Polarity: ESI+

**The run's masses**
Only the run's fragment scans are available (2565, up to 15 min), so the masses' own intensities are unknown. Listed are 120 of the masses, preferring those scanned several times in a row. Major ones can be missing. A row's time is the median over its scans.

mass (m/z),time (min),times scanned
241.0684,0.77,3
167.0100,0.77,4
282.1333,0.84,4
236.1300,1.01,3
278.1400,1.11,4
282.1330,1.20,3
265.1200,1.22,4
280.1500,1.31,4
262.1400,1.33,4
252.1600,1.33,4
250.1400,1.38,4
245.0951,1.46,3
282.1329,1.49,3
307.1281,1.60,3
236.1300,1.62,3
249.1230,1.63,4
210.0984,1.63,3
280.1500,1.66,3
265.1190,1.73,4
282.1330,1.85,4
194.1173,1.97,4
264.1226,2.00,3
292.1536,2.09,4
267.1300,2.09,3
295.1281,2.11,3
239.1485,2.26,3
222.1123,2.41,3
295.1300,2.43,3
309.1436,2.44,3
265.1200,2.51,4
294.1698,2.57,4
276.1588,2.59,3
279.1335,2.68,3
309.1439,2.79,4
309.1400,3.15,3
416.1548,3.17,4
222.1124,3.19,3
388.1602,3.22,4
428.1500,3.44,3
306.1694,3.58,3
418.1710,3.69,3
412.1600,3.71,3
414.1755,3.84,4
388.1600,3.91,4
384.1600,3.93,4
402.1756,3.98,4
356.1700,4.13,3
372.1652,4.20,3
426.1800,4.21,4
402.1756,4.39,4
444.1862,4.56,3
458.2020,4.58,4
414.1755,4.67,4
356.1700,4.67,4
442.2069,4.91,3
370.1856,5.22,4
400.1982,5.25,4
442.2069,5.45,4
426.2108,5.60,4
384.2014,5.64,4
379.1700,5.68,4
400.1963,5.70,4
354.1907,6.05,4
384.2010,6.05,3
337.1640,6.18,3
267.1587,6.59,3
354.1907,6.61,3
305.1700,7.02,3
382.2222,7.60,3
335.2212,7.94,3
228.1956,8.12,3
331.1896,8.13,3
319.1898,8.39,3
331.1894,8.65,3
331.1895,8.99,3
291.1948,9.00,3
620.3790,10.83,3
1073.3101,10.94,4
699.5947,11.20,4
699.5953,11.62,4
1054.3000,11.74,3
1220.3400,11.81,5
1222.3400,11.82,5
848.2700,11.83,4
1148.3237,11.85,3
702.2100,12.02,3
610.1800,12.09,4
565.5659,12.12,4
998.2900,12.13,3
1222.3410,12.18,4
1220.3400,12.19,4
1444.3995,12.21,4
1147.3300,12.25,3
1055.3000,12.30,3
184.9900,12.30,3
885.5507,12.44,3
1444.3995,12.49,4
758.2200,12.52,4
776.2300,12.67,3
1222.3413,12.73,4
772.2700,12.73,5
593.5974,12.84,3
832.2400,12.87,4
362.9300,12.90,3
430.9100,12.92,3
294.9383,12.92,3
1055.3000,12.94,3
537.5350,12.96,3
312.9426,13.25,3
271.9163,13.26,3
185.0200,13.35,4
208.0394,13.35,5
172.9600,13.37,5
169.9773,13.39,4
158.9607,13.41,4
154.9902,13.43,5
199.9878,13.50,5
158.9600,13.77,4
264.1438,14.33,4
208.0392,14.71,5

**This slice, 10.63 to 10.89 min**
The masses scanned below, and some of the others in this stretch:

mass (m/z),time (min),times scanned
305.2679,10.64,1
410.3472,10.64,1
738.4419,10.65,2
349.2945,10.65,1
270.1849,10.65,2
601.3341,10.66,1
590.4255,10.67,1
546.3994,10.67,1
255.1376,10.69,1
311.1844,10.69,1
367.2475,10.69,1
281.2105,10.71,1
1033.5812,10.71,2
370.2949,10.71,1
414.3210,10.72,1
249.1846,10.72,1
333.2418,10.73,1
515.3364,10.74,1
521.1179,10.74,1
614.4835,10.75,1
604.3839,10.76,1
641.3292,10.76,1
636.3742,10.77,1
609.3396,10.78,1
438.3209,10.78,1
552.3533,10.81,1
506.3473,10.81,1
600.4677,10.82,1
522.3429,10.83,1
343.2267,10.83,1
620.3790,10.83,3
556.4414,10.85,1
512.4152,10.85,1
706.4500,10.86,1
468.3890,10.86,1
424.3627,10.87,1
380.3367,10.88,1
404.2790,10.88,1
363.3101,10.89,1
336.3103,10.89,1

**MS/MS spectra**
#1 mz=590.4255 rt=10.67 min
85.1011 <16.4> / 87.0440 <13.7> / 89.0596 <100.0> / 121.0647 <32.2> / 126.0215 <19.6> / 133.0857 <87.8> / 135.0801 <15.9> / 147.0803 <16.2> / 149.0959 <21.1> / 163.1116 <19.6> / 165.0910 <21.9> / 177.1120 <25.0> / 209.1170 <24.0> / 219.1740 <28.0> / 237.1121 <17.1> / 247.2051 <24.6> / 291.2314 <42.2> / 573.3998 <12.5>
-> [M+NH4]+ of C31H56O9; a weak lead is CCCCCCCCCc1ccc(OCCOCCOCCOCCOCCOCCOCCOCCO)cc1 or something close to it. Class: Phenol ethers.
Peak assignments: 85.1011: C6H13+; 87.0440: C4H7O2+; 121.0647: C8H9O+; 135.0801: C9H11O+; 147.0803: C10H11O+; 149.0959: C10H13O+; 163.1116: C11H15O+; 165.0910: C10H13O2+; 209.1170: C12H17O3+; 219.1740: C15H23O+; 237.1121: C13H17O4+; 247.2051: C17H27O+; 291.2314: C19H31O2+; 573.3998: C31H57O9+ (NH3 lost)
Possible structures for C31H56O9 [M+NH4]+ (probability): CCCCCCCCCc1ccc(OCCOCCOCCOCCOCCOCCOCCOCCO)cc1, p=30%; CCCCCCC(C)(C)c1ccc(OCCOCCOCCOCCOCCOCCOCCOCCO)cc1, p=20%; not listed, p=50%

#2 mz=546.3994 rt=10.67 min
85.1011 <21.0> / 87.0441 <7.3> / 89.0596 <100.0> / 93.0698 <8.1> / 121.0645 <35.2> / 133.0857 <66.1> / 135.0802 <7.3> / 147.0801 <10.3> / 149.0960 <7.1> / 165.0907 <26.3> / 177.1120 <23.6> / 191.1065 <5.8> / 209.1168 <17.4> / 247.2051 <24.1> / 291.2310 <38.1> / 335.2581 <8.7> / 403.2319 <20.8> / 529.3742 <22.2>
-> [M+NH4]+ of C29H52O8; a weak lead is CCCCCCCCCc1ccc(OCCOCCOCCOCCOCCOCCOCCO)cc1 or something close to it. Class: Benzene and substituted derivatives.
Peak assignments: 85.1011: C6H13+; 87.0441: C4H7O2+; 93.0698: C7H9+; 121.0645: C8H9O+; 135.0802: C9H11O+; 147.0801: C10H11O+; 149.0960: C10H13O+; 165.0907: C10H13O2+; 191.1065: C12H15O2+; 209.1168: C12H17O3+; 247.2051: C17H27O+; 291.2310: C19H31O2+; 403.2319: C20H35O8+; 529.3742: C29H53O8+ (NH3 lost)
Possible structures for C29H52O8 [M+NH4]+ (probability): CCCCCCCCCc1ccc(OCCOCCOCCOCCOCCOCCOCCO)cc1, p=22%; CCCCCCC(C)(C)c1ccc(OCCOCCOCCOCCOCCOCCOCCO)cc1, p=18%; not listed, p=60%

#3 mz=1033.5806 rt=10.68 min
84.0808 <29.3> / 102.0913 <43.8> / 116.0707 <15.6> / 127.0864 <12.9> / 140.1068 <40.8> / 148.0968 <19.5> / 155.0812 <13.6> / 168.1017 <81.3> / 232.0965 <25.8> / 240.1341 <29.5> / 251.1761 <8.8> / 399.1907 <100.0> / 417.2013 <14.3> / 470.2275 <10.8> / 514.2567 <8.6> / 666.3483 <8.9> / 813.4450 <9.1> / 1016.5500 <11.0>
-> Likely FR3, C=C1C(=O)NC(C)C(=O)N(C)C(C)C(=O)NC(C(OC(=O)C(NC(=O)CC)C(O)C(C)C)C(C)C)C(=O)N(C)C(C(C)OC)C(=O)OC(C(C)C)C(NC(=O)CC)C(=O)OC(Cc2ccccc2)C(=O)N1C or a close isomer (C50H77N7O15, [M+NH4]+).
Peak assignments: 84.0808: C5H10N+; 102.0913: C5H12NO+; 116.0707: C5H10NO2+; 127.0864: C6H11N2O+; 140.1068: C8H14NO+; 148.0968: C6H14NO3+; 155.0812: C7H11N2O2+; 168.1017: C9H14NO2+; 232.0965: C13H14NO3+; 240.1341: C11H18N3O3+; 399.1907: C22H27N2O5+; 813.4450: C39H65N4O14+; 1016.5500: C50H78N7O15+ (NH3 lost)
Possible structures for C50H77N7O15 [M+NH4]+ (probability): FR3, C=C1C(=O)NC(C)C(=O)N(C)C(C)C(=O)NC(C(OC(=O)C(NC(=O)CC)C(O)C(C)C)C(C)C)C(=O)N(C)C(C(C)OC)C(=O)OC(C(C)C)C(NC(=O)CC)C(=O)OC(Cc2ccccc2)C(=O)N1C, p=11%; not listed, p=89%

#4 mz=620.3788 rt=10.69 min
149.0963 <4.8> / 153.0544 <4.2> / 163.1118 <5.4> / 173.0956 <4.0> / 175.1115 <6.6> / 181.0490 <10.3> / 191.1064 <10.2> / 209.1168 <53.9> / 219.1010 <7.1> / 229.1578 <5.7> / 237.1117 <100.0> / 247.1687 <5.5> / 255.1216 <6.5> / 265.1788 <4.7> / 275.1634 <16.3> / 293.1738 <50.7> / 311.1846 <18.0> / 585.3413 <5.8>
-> Best ion formula, uncertain: C34H54NO9+.
Peak assignments: 149.0963: C10H13O+; 153.0544: C8H9O3+; 163.1118: C11H15O+; 175.1115: C12H15O+; 181.0490: C9H9O4+; 191.1064: C12H15O2+; 209.1168: C12H17O3+; 219.1010: C13H15O3+; 229.1578: C16H21O+; 237.1117: C13H17O4+; 247.1687: C16H23O2+; 255.1216: C13H19O5+; 265.1788: C16H25O3+; 275.1634: C17H23O3+; 293.1738: C17H25O4+; 311.1846: C17H27O5+; 585.3413: C34H49O8+ (H2O + NH3 lost)

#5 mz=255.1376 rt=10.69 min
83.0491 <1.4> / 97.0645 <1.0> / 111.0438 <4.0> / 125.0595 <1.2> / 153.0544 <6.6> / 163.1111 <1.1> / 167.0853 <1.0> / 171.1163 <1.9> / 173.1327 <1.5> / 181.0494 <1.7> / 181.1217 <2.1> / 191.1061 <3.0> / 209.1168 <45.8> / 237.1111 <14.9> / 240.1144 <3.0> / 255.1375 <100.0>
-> Best ion formula, uncertain: C17H19O2+. May be an in-source fragment.

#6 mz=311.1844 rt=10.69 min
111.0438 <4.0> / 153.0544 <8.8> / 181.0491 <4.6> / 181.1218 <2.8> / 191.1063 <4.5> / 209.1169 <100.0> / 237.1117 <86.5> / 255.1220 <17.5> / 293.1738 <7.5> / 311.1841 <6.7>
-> Best ion formula, uncertain: C17H27O5+.
Peak assignments: 153.0544: C8H9O3+; 181.0491: C9H9O4+; 191.1063: C12H15O2+; 209.1169: C12H17O3+; 237.1117: C13H17O4+ (C4H10O lost); 255.1220: C13H19O5+ (C4H8 lost); 293.1738: C17H25O4+ (H2O lost); 311.1841: precursor

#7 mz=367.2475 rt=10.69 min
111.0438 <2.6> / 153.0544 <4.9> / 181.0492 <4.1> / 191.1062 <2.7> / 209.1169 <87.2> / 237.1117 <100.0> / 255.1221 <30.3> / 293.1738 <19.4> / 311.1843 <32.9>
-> Best ion formula, uncertain: C21H35O5+.
Peak assignments: 153.0544: C8H9O3+; 181.0492: C9H9O4+; 209.1169: C12H17O3+; 237.1117: C13H17O4+; 255.1221: C13H19O5+; 293.1738: C17H25O4+ (C4H10O lost); 311.1843: C17H27O5+ (C4H8 lost)

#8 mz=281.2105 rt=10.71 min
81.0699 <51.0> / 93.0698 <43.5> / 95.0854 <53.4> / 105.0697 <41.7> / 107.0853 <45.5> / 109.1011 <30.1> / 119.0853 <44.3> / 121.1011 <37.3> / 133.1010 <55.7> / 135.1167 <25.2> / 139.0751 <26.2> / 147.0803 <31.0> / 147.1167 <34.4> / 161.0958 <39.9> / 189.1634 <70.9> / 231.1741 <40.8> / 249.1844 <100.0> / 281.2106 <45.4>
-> Ion formula C17H29O3+; adduct and structure open.
Peak assignments: 81.0699: C6H9+; 93.0698: C7H9+; 95.0854: C7H11+; 105.0697: C8H9+; 107.0853: C8H11+; 109.1011: C8H13+; 119.0853: C9H11+; 121.1011: C9H13+; 133.1010: C10H13+; 135.1167: C10H15+; 139.0751: C8H11O2+; 147.0803: C10H11O+; 147.1167: C11H15+; 189.1634: C14H21+ (C3H8O3 lost); 231.1741: C16H23O+; 249.1844: C16H25O2+ (CH4O lost); 281.2106: precursor

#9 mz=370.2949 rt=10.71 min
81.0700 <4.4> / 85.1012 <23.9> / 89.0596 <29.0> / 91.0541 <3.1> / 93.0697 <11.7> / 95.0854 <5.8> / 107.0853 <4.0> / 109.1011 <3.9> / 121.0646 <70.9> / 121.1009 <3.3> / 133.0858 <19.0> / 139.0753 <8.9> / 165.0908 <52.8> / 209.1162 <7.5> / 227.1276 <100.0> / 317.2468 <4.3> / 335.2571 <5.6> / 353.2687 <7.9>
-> Ion C21H40NO4+, likely [M+NH4]+ of C21H36O4; structure open.
Peak assignments: 81.0700: C6H9+; 85.1012: C6H13+; 93.0697: C7H9+; 95.0854: C7H11+; 107.0853: C8H11+; 121.0646: C8H9O+; 139.0753: C8H11O2+; 165.0908: C10H13O2+; 227.1276: C12H19O4+; 317.2468: C21H33O2+ (2 H2O + NH3 lost); 335.2571: C21H35O3+ (H2O + NH3 lost); 353.2687: C21H37O4+ (NH3 lost)
Possible structures for C21H36O4 [M+NH4]+ (probability): CCCCCCC(C)(C)c1ccc(OCCOCCOCCO)cc1, p=29%; not listed, p=71%

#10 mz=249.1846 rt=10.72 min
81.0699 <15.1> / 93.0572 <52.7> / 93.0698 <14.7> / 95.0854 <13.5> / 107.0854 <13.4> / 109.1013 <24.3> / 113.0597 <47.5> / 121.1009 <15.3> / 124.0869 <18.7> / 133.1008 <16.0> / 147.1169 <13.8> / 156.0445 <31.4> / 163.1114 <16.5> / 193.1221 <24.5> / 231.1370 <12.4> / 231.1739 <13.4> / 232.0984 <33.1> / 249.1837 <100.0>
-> Ion formula C16H25O2+; adduct and structure open.
Peak assignments: 81.0699: C6H9+; 93.0698: C7H9+; 95.0854: C7H11+; 107.0854: C8H11+; 109.1013: C8H13+; 113.0597: C6H9O2+; 121.1009: C9H13+; 133.1008: C10H13+; 147.1169: C11H15+; 163.1114: C11H15O+ (C5H10O lost); 193.1221: C12H17O2+ (C4H8 lost); 231.1739: C16H23O+ (H2O lost); 249.1837: precursor

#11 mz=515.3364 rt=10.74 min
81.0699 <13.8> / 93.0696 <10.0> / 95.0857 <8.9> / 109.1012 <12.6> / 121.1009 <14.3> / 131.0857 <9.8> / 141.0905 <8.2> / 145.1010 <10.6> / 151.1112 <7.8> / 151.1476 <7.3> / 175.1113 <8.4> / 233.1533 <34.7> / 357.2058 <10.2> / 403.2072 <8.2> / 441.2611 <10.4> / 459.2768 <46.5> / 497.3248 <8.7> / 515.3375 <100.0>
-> Best ion formula, uncertain: C31H47O6+.
Peak assignments: 81.0699: C6H9+; 93.0696: C7H9+; 95.0857: C7H11+; 109.1012: C8H13+; 121.1009: C9H13+; 131.0857: C10H11+; 141.0905: C8H13O2+; 145.1010: C11H13+; 151.1112: C10H15O+; 151.1476: C11H19+; 175.1113: C12H15O+; 233.1533: C15H21O2+; 357.2058: C22H29O4+; 497.3248: C31H45O5+ (H2O lost); 515.3375: precursor

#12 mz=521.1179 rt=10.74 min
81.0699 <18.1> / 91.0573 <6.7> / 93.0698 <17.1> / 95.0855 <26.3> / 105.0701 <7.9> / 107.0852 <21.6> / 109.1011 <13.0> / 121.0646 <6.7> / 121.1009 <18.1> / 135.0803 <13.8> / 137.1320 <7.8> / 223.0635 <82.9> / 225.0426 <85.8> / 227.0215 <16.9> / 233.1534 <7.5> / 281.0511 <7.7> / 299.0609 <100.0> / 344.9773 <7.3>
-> Reads as siloxane background ion.

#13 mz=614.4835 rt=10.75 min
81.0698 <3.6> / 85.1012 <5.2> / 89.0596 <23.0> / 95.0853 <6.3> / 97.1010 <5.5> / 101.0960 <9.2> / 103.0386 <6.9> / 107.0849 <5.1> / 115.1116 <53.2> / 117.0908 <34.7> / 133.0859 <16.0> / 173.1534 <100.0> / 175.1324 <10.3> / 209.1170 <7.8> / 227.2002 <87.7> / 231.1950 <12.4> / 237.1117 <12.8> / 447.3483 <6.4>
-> Ion C31H68NO10+, likely [M+NH4]+ of C31H64O10; structure open. Class: Organooxygen compounds.
Peak assignments: 85.1012: C6H13+; 89.0596: C4H9O2+; 95.0853: C7H11+; 97.1010: C7H13+; 101.0960: C6H13O+; 103.0386: C4H7O3+; 107.0849: C8H11+; 115.1116: C7H15O+; 117.0908: C6H13O2+; 133.0859: C6H13O3+; 173.1534: C10H21O2+; 175.1324: C9H19O3+; 209.1170: C12H17O3+; 227.2002: C14H27O2+; 231.1950: C13H27O3+; 237.1117: C13H17O4+
Possible structures for C31H64O10 [M+NH4]+ (probability): CCCCOCC(C)OCC(C)OCC(C)OCC(C)OCC(C)OCC(C)OCC(C)OCC(C)OCC(C)O, p=43%; CCCCOC(C)COC(C)COC(C)COC(C)COC(C)COC(C)COC(C)COC(C)COC(C)CO, p=14%; not listed, p=43%

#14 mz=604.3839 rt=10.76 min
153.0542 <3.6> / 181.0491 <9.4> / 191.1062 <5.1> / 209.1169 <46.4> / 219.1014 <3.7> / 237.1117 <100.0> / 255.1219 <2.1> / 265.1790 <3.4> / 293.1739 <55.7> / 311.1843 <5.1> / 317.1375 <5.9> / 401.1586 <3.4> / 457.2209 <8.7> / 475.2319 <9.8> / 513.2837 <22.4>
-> Ion C34H54NO8+, likely [M+NH4]+ of C34H50O8; structure open.
Peak assignments: 181.0491: C9H9O4+; 191.1062: C12H15O2+; 209.1169: C12H17O3+; 237.1117: C13H17O4+; 293.1739: C17H25O4+; 311.1843: C17H27O5+; 317.1375: C18H21O5+; 475.2319: C26H35O8+

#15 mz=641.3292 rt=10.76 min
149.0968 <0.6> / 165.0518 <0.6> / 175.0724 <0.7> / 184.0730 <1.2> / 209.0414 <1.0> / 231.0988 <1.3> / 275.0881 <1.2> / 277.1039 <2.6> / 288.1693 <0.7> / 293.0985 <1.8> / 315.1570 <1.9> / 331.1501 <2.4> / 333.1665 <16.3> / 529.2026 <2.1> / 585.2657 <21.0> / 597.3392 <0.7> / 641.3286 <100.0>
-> Ion C34H50NaO10+, likely [M+Na]+ of C34H50O10; structure open.
Peak assignments: 209.0414: C8H10NaO5+; 231.0988: C12H16NaO3+; 275.0881: C13H16NaO5+; 277.1039: C13H18NaO5+; 293.0985: C13H18NaO6+; 315.1570: C17H24NaO4+; 331.1501: C17H24NaO5+; 333.1665: C17H26NaO5+; 529.2026: C26H34NaO10+; 585.2657: C30H42NaO10+ (C4H8 lost); 641.3286: precursor

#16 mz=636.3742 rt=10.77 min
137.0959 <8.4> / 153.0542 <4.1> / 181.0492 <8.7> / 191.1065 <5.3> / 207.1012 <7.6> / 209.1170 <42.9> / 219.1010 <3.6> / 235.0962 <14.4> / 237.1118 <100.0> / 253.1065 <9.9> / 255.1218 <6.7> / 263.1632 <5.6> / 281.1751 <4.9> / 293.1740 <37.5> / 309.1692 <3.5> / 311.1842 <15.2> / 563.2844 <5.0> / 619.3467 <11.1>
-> Appears at about the same time as scan 15, and together they fit one molecule, C34H50O10, as [M+Na]+ there and [M+NH4]+ here. The ion is then C34H54NO10+.
Peak assignments: 137.0959: C9H13O+; 153.0542: C8H9O3+; 181.0492: C9H9O4+; 191.1065: C12H15O2+; 207.1012: C12H15O3+; 209.1170: C12H17O3+; 235.0962: C13H15O4+; 237.1118: C13H17O4+; 253.1065: C13H17O5+; 255.1218: C13H19O5+; 263.1632: C16H23O3+; 281.1751: C16H25O4+; 293.1740: C17H25O4+; 311.1842: C17H27O5+; 563.2844: C30H43O10+ (C4H11N lost); 619.3467: C34H51O10+ (NH3 lost)

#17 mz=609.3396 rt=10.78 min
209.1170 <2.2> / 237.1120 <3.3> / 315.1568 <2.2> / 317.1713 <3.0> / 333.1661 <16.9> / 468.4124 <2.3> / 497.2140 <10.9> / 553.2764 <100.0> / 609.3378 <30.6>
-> Comes out with scan 14, and the two masses fit one molecule, C34H50O8, as [M+NH4]+ there and [M+Na]+ here. The ion is then C34H50NaO8+.
Peak assignments: 333.1661: C17H26NaO5+; 497.2140: C26H34NaO8+; 553.2764: C30H42NaO8+ (C4H8 lost); 609.3378: precursor

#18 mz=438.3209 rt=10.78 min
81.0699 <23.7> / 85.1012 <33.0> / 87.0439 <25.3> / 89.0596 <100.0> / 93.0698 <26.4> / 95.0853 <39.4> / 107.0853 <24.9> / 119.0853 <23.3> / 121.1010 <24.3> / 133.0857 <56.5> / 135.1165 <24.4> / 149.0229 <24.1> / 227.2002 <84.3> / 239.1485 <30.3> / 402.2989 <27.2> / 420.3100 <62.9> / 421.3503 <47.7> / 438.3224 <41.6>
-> Ion formula C25H44NO5+; adduct and structure open.
Peak assignments: 81.0699: C6H9+; 85.1012: C6H13+; 87.0439: C4H7O2+; 93.0698: C7H9+; 95.0853: C7H11+; 107.0853: C8H11+; 119.0853: C9H11+; 121.1010: C9H13+; 135.1165: C10H15+; 149.0229: C8H5O3+; 227.2002: C14H27O2+; 402.2989: C25H40NO3+ (2 H2O lost); 420.3100: C25H42NO4+ (H2O lost); 438.3224: precursor

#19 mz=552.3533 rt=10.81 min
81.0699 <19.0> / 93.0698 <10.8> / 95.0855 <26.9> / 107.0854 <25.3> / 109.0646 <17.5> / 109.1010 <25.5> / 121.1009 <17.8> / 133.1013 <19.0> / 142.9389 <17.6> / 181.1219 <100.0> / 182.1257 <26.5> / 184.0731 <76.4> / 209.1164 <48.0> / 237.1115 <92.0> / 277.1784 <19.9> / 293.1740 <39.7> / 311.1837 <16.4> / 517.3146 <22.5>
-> Precursor loses H2O + NH3 to 517.3146. Formula candidates: C30H50NO8+ 0.67. Under C30H50NO8+: assigned ions: 517.3146 C30H45O7+, 293.1740 C17H25O4+, 277.1784 C17H25O3+, 237.1115 C13H17O4+, 209.1164 C12H17O3+, 181.1219 C11H17O2+, 133.1013 C10H13+, 121.1009 C9H13+, 109.1010 C8H13+, 109.0646 C7H9O+, 107.0854 C8H11+, 95.0855 C7H11+, 93.0698 C7H9+, 81.0699 C6H9+.

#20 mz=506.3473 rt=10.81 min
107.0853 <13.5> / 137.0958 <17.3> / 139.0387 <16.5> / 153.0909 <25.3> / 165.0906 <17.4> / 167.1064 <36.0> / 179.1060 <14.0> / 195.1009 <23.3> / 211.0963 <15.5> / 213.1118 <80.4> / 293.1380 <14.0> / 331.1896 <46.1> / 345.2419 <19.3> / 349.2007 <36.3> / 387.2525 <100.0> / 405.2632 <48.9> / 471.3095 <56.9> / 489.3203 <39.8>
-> Ion C29H48NO6+, likely [M+NH4]+ of C29H44O6; structure open.
Peak assignments: 107.0853: C8H11+; 137.0958: C9H13O+; 139.0387: C7H7O3+; 153.0909: C9H13O2+; 165.0906: C10H13O2+; 167.1064: C10H15O2+; 179.1060: C11H15O2+; 195.1009: C11H15O3+; 211.0963: C11H15O4+; 213.1118: C11H17O4+; 293.1380: C16H21O5+; 331.1896: C20H27O4+; 345.2419: C22H33O3+; 349.2007: C20H29O5+; 387.2525: C24H35O4+; 405.2632: C24H37O5+; 471.3095: C29H43O5+ (H2O + NH3 lost); 489.3203: C29H45O6+ (NH3 lost)

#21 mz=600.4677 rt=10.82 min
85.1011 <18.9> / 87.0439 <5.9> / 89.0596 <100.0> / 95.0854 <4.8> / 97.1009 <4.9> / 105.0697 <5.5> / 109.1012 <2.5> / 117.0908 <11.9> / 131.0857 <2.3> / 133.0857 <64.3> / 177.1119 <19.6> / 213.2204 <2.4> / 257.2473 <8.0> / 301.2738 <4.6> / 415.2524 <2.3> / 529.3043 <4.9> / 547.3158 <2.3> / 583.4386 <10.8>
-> Ion C30H66NO10+, likely [M+NH4]+ of C30H62O10; structure open. Class: Organooxygen compounds.
Peak assignments: 85.1011: C6H13+; 87.0439: C4H7O2+; 89.0596: C4H9O2+; 95.0854: C7H11+; 97.1009: C7H13+; 105.0697: C8H9+; 117.0908: C6H13O2+; 133.0857: C6H13O3+; 177.1119: C8H17O4+; 257.2473: C16H33O2+; 301.2738: C18H37O3+; 583.4386: C30H63O10+ (NH3 lost)
Possible structures for C30H62O10 [M+NH4]+ (probability): CCCCCCCCCCOCC(C)OCC(C)OCCOCCOCCOCCOCCOCCOCCO, p=51%; Polidocanol, CCCCCCCCCCCCOCCOCCOCCOCCOCCOCCOCCOCCOCCO, p=3%; not listed, p=46%

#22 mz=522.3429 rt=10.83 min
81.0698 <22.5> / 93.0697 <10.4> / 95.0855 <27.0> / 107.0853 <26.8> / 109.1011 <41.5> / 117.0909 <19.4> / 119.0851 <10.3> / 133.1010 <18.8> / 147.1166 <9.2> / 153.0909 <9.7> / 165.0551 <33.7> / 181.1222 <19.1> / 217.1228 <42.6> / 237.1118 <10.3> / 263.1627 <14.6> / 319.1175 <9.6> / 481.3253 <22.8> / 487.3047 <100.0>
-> Best ion formula, uncertain: C29H48NO7+. This scan alone may not settle the call.
Peak assignments: 81.0698: C6H9+; 93.0697: C7H9+; 95.0855: C7H11+; 107.0853: C8H11+; 109.1011: C8H13+; 117.0909: C6H13O2+; 119.0851: C9H11+; 133.1010: C10H13+; 147.1166: C11H15+; 153.0909: C9H13O2+; 165.0551: C9H9O3+; 181.1222: C11H17O2+; 217.1228: C14H17O2+; 237.1118: C13H17O4+; 487.3047: C29H43O6+ (H2O + NH3 lost)

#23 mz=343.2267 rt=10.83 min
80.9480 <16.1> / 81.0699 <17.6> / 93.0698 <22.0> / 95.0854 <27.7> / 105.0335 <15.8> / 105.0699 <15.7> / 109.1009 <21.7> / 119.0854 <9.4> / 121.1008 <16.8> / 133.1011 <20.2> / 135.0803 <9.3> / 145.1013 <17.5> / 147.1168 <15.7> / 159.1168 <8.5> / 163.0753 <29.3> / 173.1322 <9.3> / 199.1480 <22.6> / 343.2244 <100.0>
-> Ion formula C22H31O3+; adduct and structure open.
Peak assignments: 81.0699: C6H9+; 93.0698: C7H9+; 95.0854: C7H11+; 105.0335: C7H5O+; 105.0699: C8H9+; 109.1009: C8H13+; 119.0854: C9H11+; 121.1008: C9H13+; 133.1011: C10H13+; 135.0803: C9H11O+; 145.1013: C11H13+; 147.1168: C11H15+; 159.1168: C12H15+; 163.0753: C10H11O2+; 173.1322: C13H17+; 199.1480: C15H19+; 343.2244: precursor
Possible structures for C22H32O4 [M+H-H2O]+ (probability): Iloprost, CC#CCC(C)C(O)C=CC1C(O)CC2CC(=CCCCC(=O)O)CC21, p=15%; not listed, p=85%

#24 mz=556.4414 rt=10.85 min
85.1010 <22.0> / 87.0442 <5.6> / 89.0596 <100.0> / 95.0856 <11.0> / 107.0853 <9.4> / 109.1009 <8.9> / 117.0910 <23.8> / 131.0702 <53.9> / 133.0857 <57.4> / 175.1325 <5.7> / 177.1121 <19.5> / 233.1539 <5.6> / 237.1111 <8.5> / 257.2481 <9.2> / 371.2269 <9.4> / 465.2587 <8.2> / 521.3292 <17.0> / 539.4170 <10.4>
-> [M+NH4]+ of C28H58O9; a weak lead is Octaethylene glycol monododecyl ether, CCCCCCCCCCCCOCCOCCOCCOCCOCCOCCOCCOCCO or something close to it. Class: Organooxygen compounds.
Peak assignments: 85.1010: C6H13+; 87.0442: C4H7O2+; 89.0596: C4H9O2+; 95.0856: C7H11+; 107.0853: C8H11+; 109.1009: C8H13+; 117.0910: C6H13O2+; 131.0702: C6H11O3+; 133.0857: C6H13O3+; 175.1325: C9H19O3+; 177.1121: C8H17O4+; 233.1539: C15H21O2+; 237.1111: C13H17O4+; 371.2269: C16H35O9+

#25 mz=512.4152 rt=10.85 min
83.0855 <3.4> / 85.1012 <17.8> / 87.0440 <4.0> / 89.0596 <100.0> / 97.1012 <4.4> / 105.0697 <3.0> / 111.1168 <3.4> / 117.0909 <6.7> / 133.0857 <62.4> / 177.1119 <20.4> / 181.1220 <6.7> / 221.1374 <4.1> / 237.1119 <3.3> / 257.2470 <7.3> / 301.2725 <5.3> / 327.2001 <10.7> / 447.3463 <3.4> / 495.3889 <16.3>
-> Likely Dodecylheptaglycol, CCCCCCCCCCCCOCCOCCOCCOCCOCCOCCOCCO or a close isomer (C26H54O8, [M+NH4]+). Class: Organooxygen compounds.
Peak assignments: 85.1012: C6H13+; 89.0596: C4H9O2+; 97.1012: C7H13+; 117.0909: C6H13O2+; 133.0857: C6H13O3+; 177.1119: C8H17O4+; 181.1220: C11H17O2+; 221.1374: C10H21O5+; 257.2470: C16H33O2+; 327.2001: C14H31O8+; 495.3889: C26H55O8+ (NH3 lost)

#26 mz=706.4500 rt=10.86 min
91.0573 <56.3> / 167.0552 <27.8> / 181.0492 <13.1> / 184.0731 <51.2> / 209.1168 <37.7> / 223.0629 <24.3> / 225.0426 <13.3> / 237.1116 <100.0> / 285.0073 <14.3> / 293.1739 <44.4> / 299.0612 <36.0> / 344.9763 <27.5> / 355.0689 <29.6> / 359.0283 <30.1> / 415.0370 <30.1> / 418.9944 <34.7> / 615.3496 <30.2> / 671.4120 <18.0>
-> Precursor loses H2O + NH3 to 671.4120.

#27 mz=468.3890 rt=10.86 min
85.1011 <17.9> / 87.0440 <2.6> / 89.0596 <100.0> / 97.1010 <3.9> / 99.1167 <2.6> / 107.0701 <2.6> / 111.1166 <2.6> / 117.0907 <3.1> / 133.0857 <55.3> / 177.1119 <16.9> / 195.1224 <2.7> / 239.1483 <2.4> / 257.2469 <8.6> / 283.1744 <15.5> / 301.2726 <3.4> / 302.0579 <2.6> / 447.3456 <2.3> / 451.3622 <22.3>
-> Ion C24H54NO7+, likely [M+NH4]+ of C24H50O7; structure open. Class: Organooxygen compounds.
Peak assignments: 85.1011: C6H13+; 257.2469: C16H33O2+; 283.1744: C12H27O7+; 451.3622: C24H51O7+ (NH3 lost)
Possible structures for C24H50O7 [M+NH4]+ (probability): Hexaethylene glycol monododecyl ether, CCCCCCCCCCCCOCCOCCOCCOCCOCCOCCO, p=38%; CCCCCCCCCCC(C)OCCOCCOCCOCCOCCOCCO (in silico), p=5%; not listed, p=57%

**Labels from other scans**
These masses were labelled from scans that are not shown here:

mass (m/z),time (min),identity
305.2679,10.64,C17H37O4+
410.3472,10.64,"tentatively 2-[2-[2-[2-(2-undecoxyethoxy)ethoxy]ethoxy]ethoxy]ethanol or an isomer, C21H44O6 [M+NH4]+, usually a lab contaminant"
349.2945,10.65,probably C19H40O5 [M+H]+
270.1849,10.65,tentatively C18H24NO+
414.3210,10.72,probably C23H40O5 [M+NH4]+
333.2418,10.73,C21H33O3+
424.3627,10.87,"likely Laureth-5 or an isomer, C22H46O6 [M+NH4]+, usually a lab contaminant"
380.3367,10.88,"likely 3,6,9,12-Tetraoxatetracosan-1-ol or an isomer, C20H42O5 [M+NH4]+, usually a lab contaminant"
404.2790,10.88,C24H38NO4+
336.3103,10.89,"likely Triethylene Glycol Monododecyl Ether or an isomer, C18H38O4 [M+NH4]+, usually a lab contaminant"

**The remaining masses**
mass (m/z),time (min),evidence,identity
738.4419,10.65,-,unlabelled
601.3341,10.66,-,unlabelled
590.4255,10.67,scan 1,"tentatively CCCCCCCCCc1ccc(OCCOCCOCCOCCOCCOCCOCCOCCO)cc1 or an isomer, C31H56O9 [M+NH4]+, usually a lab contaminant"
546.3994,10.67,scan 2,"tentatively CCCCCCCCCc1ccc(OCCOCCOCCOCCOCCOCCOCCO)cc1 or an isomer, C29H52O8 [M+NH4]+, usually a lab contaminant"
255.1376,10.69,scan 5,tentatively C17H19O2+
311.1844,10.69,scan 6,tentatively C17H27O5+
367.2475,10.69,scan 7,tentatively C21H35O5+
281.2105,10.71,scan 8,C17H29O3+
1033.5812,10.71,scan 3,"likely FR3 or an isomer, C50H77N7O15 [M+NH4]+"
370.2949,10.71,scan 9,probably C21H36O4 [M+NH4]+
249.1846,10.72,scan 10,C16H25O2+
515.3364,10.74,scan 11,tentatively C31H47O6+
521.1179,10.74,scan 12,probably a siloxane background ion
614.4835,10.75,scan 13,probably C31H64O10 [M+NH4]+
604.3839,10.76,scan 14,probably C34H50O8 [M+NH4]+
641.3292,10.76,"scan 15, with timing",probably [M+Na]+ of the molecule that gives 636.3742 (C34H50O10)
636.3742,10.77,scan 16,probably C34H50O10 [M+NH4]+
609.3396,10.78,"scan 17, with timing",probably [M+Na]+ of the molecule that gives 604.3839 (C34H50O8)
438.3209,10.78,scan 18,C25H44NO5+
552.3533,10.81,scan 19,unlabelled
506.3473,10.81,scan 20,probably C29H44O6 [M+NH4]+
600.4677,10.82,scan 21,"probably C30H62O10 [M+NH4]+, in a PEG-type series, so probably a contaminant"
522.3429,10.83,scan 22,tentatively C29H48NO7+
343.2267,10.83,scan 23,C22H31O3+
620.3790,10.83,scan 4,tentatively C34H54NO9+
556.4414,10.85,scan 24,"tentatively Octaethylene glycol monododecyl ether or an isomer, C28H58O9 [M+NH4]+, usually a lab contaminant"
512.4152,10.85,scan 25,"likely Dodecylheptaglycol or an isomer, C26H54O8 [M+NH4]+, usually a lab contaminant"
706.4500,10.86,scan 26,unlabelled
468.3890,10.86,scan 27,"probably C24H50O7 [M+NH4]+, in a PEG-type series, so probably a contaminant"
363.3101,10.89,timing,"probably [M+H]+ of the molecule that gives 380.3367 (likely 3,6,9,12-Tetraoxatetracosan-1-ol or an isomer), usually a lab contaminant"

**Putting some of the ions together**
- At 10.76 min, 2 masses probably come from one molecule, C34H50O8: 604.3839 [M+NH4]+ and 609.3396 [M+Na]+.
- At 10.77 min, 2 masses probably come from one molecule, C34H50O10: 636.3742 [M+NH4]+ and 641.3292 [M+Na]+.
- At 10.88 min, 2 masses probably come from one molecule, likely 3,6,9,12-Tetraoxatetracosan-1-ol or an isomer (C20H42O5), usually a lab contaminant: 380.3367 [M+NH4]+ and 363.3101 [M+H]+.